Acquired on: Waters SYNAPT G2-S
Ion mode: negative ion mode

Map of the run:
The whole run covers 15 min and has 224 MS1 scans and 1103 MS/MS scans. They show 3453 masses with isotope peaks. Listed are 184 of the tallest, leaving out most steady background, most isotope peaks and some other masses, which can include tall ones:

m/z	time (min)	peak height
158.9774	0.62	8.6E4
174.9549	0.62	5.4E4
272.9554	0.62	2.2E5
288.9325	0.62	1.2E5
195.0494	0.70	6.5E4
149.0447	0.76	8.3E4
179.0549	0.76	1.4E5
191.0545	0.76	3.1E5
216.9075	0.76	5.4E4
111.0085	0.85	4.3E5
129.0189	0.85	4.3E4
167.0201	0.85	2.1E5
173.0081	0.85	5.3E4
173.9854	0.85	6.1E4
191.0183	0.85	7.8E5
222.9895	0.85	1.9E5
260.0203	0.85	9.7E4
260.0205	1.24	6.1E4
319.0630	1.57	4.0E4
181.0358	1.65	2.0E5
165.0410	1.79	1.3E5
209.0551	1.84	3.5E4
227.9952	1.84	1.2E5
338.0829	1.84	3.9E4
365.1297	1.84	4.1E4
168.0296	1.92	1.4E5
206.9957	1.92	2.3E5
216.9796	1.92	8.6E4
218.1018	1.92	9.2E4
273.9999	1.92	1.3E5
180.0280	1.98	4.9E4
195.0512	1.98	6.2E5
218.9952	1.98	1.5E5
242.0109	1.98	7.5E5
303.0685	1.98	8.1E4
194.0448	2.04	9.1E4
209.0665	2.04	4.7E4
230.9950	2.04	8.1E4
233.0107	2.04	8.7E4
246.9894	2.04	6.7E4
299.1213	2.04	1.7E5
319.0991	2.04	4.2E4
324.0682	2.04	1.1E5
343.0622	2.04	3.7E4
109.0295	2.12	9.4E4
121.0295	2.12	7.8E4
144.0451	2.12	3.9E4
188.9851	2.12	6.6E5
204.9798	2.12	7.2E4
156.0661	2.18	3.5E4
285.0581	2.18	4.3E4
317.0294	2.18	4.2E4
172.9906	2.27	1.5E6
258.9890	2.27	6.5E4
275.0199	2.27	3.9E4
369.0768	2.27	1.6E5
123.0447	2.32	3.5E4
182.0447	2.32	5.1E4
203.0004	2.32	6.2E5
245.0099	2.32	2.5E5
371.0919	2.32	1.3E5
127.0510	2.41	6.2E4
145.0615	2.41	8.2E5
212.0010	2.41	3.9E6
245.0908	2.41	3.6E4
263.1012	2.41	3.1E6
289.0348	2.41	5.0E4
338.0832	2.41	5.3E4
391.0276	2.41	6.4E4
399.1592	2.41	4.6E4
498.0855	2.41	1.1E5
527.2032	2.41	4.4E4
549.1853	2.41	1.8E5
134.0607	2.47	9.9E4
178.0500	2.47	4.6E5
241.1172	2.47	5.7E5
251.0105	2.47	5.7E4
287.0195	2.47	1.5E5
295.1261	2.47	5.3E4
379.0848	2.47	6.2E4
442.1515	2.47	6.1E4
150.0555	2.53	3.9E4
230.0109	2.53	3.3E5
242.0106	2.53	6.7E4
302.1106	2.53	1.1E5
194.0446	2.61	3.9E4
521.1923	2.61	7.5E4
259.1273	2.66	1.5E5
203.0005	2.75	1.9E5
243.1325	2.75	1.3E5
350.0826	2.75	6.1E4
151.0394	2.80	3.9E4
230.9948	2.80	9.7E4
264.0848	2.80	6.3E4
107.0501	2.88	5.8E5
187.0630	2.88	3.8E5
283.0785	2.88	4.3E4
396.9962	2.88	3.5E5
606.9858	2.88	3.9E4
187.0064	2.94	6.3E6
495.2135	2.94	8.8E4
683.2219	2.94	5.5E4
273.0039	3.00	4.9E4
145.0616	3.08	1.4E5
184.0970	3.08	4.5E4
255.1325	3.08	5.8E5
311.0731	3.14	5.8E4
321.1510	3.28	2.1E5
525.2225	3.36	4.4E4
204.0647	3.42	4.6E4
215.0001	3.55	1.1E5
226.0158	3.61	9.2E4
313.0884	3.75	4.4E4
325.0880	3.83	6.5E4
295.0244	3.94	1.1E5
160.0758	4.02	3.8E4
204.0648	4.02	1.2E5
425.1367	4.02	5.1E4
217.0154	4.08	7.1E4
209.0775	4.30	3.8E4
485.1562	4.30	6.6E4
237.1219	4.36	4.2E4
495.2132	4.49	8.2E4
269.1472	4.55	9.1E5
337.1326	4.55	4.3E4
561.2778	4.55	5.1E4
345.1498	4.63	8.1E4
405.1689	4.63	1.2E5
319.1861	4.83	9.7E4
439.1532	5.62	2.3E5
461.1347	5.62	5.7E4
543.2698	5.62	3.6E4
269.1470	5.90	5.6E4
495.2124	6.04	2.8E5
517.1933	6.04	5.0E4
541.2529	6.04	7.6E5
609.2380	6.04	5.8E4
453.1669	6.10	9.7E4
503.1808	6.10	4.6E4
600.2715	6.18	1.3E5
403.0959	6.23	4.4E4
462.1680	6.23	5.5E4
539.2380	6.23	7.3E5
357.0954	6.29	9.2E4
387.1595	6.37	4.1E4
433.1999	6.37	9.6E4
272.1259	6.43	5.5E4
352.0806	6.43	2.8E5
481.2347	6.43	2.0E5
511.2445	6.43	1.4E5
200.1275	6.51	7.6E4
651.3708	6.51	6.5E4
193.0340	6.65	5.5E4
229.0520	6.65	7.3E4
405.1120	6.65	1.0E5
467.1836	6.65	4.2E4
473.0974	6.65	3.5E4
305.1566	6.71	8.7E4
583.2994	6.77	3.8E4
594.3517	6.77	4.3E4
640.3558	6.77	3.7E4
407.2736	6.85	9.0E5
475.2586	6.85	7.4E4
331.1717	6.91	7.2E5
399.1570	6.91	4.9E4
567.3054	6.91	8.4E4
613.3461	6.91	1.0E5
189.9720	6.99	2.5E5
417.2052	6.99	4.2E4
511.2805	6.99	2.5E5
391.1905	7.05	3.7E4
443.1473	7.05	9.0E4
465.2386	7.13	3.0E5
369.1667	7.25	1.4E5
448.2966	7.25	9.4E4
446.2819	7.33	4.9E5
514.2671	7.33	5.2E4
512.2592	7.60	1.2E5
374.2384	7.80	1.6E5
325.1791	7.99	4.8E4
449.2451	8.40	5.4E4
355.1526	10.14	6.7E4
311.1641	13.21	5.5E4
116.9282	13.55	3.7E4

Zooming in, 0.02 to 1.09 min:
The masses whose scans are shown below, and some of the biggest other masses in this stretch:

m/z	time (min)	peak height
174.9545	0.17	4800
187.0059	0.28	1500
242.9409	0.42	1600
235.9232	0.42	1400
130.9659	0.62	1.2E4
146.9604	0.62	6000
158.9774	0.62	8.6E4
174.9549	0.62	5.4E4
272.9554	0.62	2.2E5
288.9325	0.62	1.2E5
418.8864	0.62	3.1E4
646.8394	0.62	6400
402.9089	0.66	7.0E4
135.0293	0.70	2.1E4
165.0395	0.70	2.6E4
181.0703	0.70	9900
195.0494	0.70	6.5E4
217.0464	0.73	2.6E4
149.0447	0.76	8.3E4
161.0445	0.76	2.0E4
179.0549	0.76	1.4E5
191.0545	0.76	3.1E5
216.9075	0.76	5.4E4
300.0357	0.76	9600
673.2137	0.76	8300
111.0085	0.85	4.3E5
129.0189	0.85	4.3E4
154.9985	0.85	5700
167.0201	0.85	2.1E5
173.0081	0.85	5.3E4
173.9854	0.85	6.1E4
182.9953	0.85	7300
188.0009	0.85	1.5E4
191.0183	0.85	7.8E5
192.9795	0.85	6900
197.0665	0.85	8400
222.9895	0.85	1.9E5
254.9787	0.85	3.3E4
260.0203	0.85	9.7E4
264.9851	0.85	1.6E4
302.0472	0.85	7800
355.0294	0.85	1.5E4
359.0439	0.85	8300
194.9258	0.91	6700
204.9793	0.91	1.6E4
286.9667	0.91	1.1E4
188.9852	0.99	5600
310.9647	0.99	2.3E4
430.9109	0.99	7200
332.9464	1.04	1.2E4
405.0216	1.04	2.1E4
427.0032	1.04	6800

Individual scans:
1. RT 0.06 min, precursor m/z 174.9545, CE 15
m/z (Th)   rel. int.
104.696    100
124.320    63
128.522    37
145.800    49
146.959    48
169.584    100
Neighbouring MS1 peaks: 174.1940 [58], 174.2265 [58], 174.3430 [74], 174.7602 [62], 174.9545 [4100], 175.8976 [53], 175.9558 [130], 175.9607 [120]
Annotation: Reads as inorganic or metal-containing ion. A better scan would help confirm this.

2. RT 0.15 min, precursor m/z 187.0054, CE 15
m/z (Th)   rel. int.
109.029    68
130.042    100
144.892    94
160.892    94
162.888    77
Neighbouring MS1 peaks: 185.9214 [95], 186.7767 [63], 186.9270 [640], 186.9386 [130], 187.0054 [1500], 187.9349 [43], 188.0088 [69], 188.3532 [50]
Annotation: Ion formula probably C7H7O4S-. A better scan would help confirm this. Much of the strong signal is not assigned to this ion.

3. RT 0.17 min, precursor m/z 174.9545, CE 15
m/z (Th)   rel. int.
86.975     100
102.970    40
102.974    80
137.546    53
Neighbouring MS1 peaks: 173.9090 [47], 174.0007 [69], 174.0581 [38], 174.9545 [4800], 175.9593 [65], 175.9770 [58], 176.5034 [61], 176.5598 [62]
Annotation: Reads as inorganic or metal-containing ion. A better scan would help confirm this.

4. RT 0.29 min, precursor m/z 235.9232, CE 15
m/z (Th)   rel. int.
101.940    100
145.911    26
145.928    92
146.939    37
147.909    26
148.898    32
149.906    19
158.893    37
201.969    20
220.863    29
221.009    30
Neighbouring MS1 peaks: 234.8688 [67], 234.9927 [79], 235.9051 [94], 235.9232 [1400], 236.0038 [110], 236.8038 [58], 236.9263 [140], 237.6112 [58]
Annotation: Reads as inorganic or metal-containing ion. A better scan would help confirm this.

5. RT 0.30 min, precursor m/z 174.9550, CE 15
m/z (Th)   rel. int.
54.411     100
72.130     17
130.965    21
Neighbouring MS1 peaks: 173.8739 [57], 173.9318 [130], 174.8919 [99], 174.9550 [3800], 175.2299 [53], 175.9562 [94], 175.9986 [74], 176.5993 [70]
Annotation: Reads as inorganic or metal-containing ion. A better scan would help confirm this.

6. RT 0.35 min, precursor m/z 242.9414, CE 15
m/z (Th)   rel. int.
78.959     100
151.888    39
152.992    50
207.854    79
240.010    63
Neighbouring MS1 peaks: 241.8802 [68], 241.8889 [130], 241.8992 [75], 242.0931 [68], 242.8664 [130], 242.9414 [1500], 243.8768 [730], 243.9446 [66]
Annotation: Reads as inorganic or metal-containing ion. A better scan would help confirm this.

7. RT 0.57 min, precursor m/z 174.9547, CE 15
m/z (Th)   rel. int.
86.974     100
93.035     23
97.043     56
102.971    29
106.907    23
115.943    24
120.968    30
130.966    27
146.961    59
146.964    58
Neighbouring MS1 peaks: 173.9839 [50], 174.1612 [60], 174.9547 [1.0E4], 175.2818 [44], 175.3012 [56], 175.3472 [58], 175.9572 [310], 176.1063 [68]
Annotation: Reads as inorganic or metal-containing ion. A better scan would help confirm this.

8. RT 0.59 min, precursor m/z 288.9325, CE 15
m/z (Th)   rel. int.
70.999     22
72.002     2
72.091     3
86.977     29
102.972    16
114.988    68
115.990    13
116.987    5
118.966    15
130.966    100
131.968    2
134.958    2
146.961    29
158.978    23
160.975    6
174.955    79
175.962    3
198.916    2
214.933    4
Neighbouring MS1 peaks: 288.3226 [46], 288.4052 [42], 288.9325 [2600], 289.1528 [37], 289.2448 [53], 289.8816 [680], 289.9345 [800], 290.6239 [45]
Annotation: Reads as inorganic or metal-containing ion.

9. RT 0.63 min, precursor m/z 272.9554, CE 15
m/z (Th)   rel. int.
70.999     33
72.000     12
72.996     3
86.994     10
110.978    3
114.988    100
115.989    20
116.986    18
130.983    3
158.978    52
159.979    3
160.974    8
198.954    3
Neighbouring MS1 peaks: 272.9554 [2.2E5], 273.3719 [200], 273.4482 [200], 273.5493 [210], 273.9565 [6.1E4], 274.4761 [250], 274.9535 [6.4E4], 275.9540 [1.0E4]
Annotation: Reads as inorganic or metal-containing ion. A better scan would help confirm this.

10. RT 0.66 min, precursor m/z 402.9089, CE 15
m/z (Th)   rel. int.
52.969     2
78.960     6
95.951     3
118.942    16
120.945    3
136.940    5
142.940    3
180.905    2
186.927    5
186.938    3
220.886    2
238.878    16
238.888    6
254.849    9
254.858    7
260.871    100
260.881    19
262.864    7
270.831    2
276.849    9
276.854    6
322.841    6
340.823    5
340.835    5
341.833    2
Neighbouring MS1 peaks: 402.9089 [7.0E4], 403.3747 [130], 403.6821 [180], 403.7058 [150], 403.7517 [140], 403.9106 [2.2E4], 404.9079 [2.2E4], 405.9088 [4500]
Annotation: Reads as inorganic or metal-containing ion.

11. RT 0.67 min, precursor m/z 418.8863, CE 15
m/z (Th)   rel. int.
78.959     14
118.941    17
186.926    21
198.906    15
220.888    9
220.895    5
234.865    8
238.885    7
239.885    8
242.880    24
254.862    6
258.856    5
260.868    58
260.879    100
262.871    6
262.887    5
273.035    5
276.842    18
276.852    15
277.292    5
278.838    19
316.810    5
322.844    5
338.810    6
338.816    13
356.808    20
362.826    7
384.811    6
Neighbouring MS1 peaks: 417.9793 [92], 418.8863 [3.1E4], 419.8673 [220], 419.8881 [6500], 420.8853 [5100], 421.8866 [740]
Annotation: Reads as inorganic or metal-containing ion. A better scan would help confirm this.

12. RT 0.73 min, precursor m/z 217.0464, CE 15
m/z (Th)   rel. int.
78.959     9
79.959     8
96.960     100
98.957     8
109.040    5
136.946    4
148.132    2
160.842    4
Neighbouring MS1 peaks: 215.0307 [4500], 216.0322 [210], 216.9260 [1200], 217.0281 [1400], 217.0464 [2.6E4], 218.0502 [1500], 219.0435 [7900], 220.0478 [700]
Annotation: Reads as inorganic or metal-containing ion.

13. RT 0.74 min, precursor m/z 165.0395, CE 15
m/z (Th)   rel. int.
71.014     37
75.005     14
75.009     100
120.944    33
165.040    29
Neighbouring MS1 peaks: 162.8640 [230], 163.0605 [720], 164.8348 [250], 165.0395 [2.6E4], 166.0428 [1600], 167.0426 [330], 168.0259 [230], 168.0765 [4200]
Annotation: Ion formula probably C5H9O6-.
Candidates for C5H10O6 [M-H]-, with the chance of each:
- Xylonic acid, O=C(O)C(O)C(O)C(O)CO: 0.37
- other: 0.63
Peak assignments:
- 165.040: C5H9O6- (precursor)
- 75.009: C2H3O3- (loss of C3H6O3)
- 71.014: C3H3O2- (loss of C2H6O4)

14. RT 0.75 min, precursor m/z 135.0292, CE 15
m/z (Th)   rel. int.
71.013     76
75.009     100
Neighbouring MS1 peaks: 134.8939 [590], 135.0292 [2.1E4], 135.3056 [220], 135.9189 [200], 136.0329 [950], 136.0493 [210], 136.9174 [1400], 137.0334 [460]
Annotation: Ion formula C4H7O5-; adduct and structure open. A better scan would help confirm this.
Peak assignments:
- 75.009: C2H3O3- (loss of C2H4O2)
- 71.013: C3H3O2- (loss of CH2O2 + H2O)

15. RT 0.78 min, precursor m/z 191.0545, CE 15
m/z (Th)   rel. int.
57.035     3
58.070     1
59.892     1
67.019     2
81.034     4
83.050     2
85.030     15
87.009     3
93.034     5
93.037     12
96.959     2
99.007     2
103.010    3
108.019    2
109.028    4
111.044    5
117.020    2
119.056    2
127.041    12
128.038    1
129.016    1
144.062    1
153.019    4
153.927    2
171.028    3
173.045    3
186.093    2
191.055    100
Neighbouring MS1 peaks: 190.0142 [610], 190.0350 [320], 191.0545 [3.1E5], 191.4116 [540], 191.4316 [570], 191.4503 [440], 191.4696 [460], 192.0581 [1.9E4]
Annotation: Ion formula probably C7H11O6-.
Peak assignments:
- 191.055: C7H11O6- (precursor)
- 173.045: C7H9O5- (loss of H2O)
- 127.041: C6H7O3- (loss of CH2O2 + H2O)
- 117.020: C4H5O4- (loss of C3H6O2)
- 109.028: C6H5O2-
- 93.034: C6H5O-
- 87.009: C3H3O3-
- 85.030: C4H5O2-
- 83.050: C5H7O-
- 81.034: C5H5O-
- 67.019: C4H3O-
- 57.035: C3H5O-

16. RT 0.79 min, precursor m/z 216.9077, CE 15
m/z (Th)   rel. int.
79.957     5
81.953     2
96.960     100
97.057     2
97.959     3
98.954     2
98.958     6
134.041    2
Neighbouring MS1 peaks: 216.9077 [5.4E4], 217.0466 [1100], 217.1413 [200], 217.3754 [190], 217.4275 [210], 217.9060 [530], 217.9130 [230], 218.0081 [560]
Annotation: Reads as inorganic or metal-containing ion.

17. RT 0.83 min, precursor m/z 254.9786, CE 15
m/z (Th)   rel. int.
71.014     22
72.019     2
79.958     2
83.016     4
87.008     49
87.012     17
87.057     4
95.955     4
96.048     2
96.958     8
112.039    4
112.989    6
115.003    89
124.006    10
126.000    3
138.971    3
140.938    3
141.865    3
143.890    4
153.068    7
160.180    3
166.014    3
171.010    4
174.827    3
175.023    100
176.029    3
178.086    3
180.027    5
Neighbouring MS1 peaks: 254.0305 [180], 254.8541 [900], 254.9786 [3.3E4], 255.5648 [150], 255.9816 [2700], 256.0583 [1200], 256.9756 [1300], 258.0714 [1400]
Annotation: Neutral losses: SO3 to 175.023. Ranked ion formulas (unconfirmed): C10H7O4S2-, score 0.31. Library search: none.

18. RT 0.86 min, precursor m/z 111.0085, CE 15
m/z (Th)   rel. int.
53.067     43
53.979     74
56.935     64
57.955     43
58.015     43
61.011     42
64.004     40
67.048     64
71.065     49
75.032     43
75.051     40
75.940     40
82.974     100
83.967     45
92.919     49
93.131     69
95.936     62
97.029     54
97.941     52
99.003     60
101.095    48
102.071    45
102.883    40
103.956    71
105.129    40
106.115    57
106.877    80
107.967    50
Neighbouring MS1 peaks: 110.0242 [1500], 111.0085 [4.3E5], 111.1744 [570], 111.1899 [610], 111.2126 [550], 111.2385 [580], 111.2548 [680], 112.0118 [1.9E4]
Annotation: Ion formula probably C5H3O3-. Much of the strong signal is not assigned to this ion.

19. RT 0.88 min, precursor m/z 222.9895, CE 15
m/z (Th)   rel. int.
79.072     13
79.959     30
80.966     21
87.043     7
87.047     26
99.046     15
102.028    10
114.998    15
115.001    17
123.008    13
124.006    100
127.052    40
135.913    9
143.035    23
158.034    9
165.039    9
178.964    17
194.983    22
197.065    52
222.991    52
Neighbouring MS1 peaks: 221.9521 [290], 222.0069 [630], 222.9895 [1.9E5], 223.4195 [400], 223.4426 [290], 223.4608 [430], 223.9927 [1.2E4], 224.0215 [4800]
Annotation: Ion formula C6H7O7S-; adduct and structure open. A better scan would help confirm this. Much of the strong signal is not assigned to this ion.

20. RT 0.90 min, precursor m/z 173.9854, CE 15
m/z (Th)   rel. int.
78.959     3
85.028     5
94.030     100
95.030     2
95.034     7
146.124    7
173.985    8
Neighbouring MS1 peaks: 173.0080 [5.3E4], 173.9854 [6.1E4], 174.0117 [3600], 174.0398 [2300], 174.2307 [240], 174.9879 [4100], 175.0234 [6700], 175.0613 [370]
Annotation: C5H4NO4S-; most likely C5H5NO4S as [M-H]-. No structure assigned. A better scan would help confirm this.
Peak assignments:
- 173.985: C5H4NO4S- (precursor)
- 94.030: C5H4NO- (loss of SO3)

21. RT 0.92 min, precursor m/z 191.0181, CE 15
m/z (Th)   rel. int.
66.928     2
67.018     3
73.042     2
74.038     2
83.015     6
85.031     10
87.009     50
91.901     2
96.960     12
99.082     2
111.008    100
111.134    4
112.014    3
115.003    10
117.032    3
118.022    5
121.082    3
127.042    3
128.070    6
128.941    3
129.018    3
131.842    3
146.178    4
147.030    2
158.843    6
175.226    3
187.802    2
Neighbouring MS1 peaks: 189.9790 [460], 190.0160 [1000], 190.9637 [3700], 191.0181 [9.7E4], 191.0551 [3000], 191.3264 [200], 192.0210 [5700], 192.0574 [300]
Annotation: [M-H]- of C6H8O7; best candidate, uncertain: Citric acid, O=C(O)CC(O)(CC(=O)O)C(=O)O.
Candidates for C6H8O7 [M-H]-, with the chance of each:
- Citric acid, O=C(O)CC(O)(CC(=O)O)C(=O)O: 0.58
- other: 0.42
Peak assignments:
- 115.003: C4H3O4- (loss of C2H4O3)
- 111.008: C5H3O3- (loss of CH4O4)
- 87.009: C3H3O3-
- 83.015: C4H3O2-

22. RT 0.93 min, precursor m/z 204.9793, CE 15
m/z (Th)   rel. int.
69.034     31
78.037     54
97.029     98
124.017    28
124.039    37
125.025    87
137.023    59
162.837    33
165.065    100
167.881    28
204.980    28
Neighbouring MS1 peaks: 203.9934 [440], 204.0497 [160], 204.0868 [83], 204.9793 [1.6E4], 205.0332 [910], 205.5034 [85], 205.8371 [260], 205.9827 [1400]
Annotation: Ion formula probably C6H5O6S-. A better scan would help confirm this. Much of the strong signal is not assigned to this ion.

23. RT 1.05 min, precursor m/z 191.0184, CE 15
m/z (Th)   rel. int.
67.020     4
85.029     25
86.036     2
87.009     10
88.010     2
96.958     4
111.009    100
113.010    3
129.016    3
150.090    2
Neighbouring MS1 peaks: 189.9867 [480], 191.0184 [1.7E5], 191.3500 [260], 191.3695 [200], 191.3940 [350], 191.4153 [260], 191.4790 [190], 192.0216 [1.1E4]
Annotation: Level 2: Citric acid | C6H8O7 | [M-H]- | O=C(O)CC(O)(CC(=O)O)C(=O)O.
Peak assignments:
- 111.009: C5H3O3- (loss of CH4O4)
- 87.009: C3H3O3-
- 85.029: C4H5O2-
- 67.020: C4H3O-

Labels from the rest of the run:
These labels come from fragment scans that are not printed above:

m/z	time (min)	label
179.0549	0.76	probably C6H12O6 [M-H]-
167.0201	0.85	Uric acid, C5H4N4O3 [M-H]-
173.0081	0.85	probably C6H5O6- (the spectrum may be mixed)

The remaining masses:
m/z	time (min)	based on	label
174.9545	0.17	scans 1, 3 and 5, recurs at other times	probably an inorganic or metal-containing ion (perhaps background, or a peak's tail)
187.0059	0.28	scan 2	tentatively C7H7O4S- (the spectrum may be mixed)
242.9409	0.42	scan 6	probably an inorganic or metal-containing ion
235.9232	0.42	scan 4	probably an inorganic or metal-containing ion
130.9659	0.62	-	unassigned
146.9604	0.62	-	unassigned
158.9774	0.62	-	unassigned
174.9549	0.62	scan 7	probably an inorganic or metal-containing ion
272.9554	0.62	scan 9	probably an inorganic or metal-containing ion
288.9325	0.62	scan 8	probably an inorganic or metal-containing ion
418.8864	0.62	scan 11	probably an inorganic or metal-containing ion
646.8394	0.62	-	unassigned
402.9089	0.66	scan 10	probably an inorganic or metal-containing ion
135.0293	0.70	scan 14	probably C4H7O5-
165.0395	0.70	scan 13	tentatively C5H9O6-
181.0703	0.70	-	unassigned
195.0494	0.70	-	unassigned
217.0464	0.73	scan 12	probably an inorganic or metal-containing ion
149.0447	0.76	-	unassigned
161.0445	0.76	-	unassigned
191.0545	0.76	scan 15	tentatively C7H11O6-
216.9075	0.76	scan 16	probably an inorganic or metal-containing ion
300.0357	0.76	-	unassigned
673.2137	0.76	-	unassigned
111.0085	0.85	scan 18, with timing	C5H3O3-, probably an in-source fragment of the molecule that gives 191.0183 (putatively Citric acid)
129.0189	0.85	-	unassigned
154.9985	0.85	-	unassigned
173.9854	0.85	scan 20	probably C5H5NO4S [M-H]-
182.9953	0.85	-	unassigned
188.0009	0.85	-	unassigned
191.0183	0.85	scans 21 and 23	putatively Citric acid, C6H8O7 [M-H]-
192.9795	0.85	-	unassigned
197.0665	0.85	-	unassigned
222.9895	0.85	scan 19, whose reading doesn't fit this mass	unassigned
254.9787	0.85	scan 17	unassigned
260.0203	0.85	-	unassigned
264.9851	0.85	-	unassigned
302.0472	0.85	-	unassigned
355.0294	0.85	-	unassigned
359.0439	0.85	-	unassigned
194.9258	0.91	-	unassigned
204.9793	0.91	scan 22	tentatively C6H5O6S- (the spectrum may be mixed)
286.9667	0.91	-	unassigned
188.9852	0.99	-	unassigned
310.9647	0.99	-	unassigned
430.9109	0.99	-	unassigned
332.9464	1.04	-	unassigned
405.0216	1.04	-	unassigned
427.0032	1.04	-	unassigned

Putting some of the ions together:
- At 0.85 min, 2 masses probably come from one molecule, putatively Citric acid (C6H8O7): 191.0183 [M-H]- and 111.0085 fragment.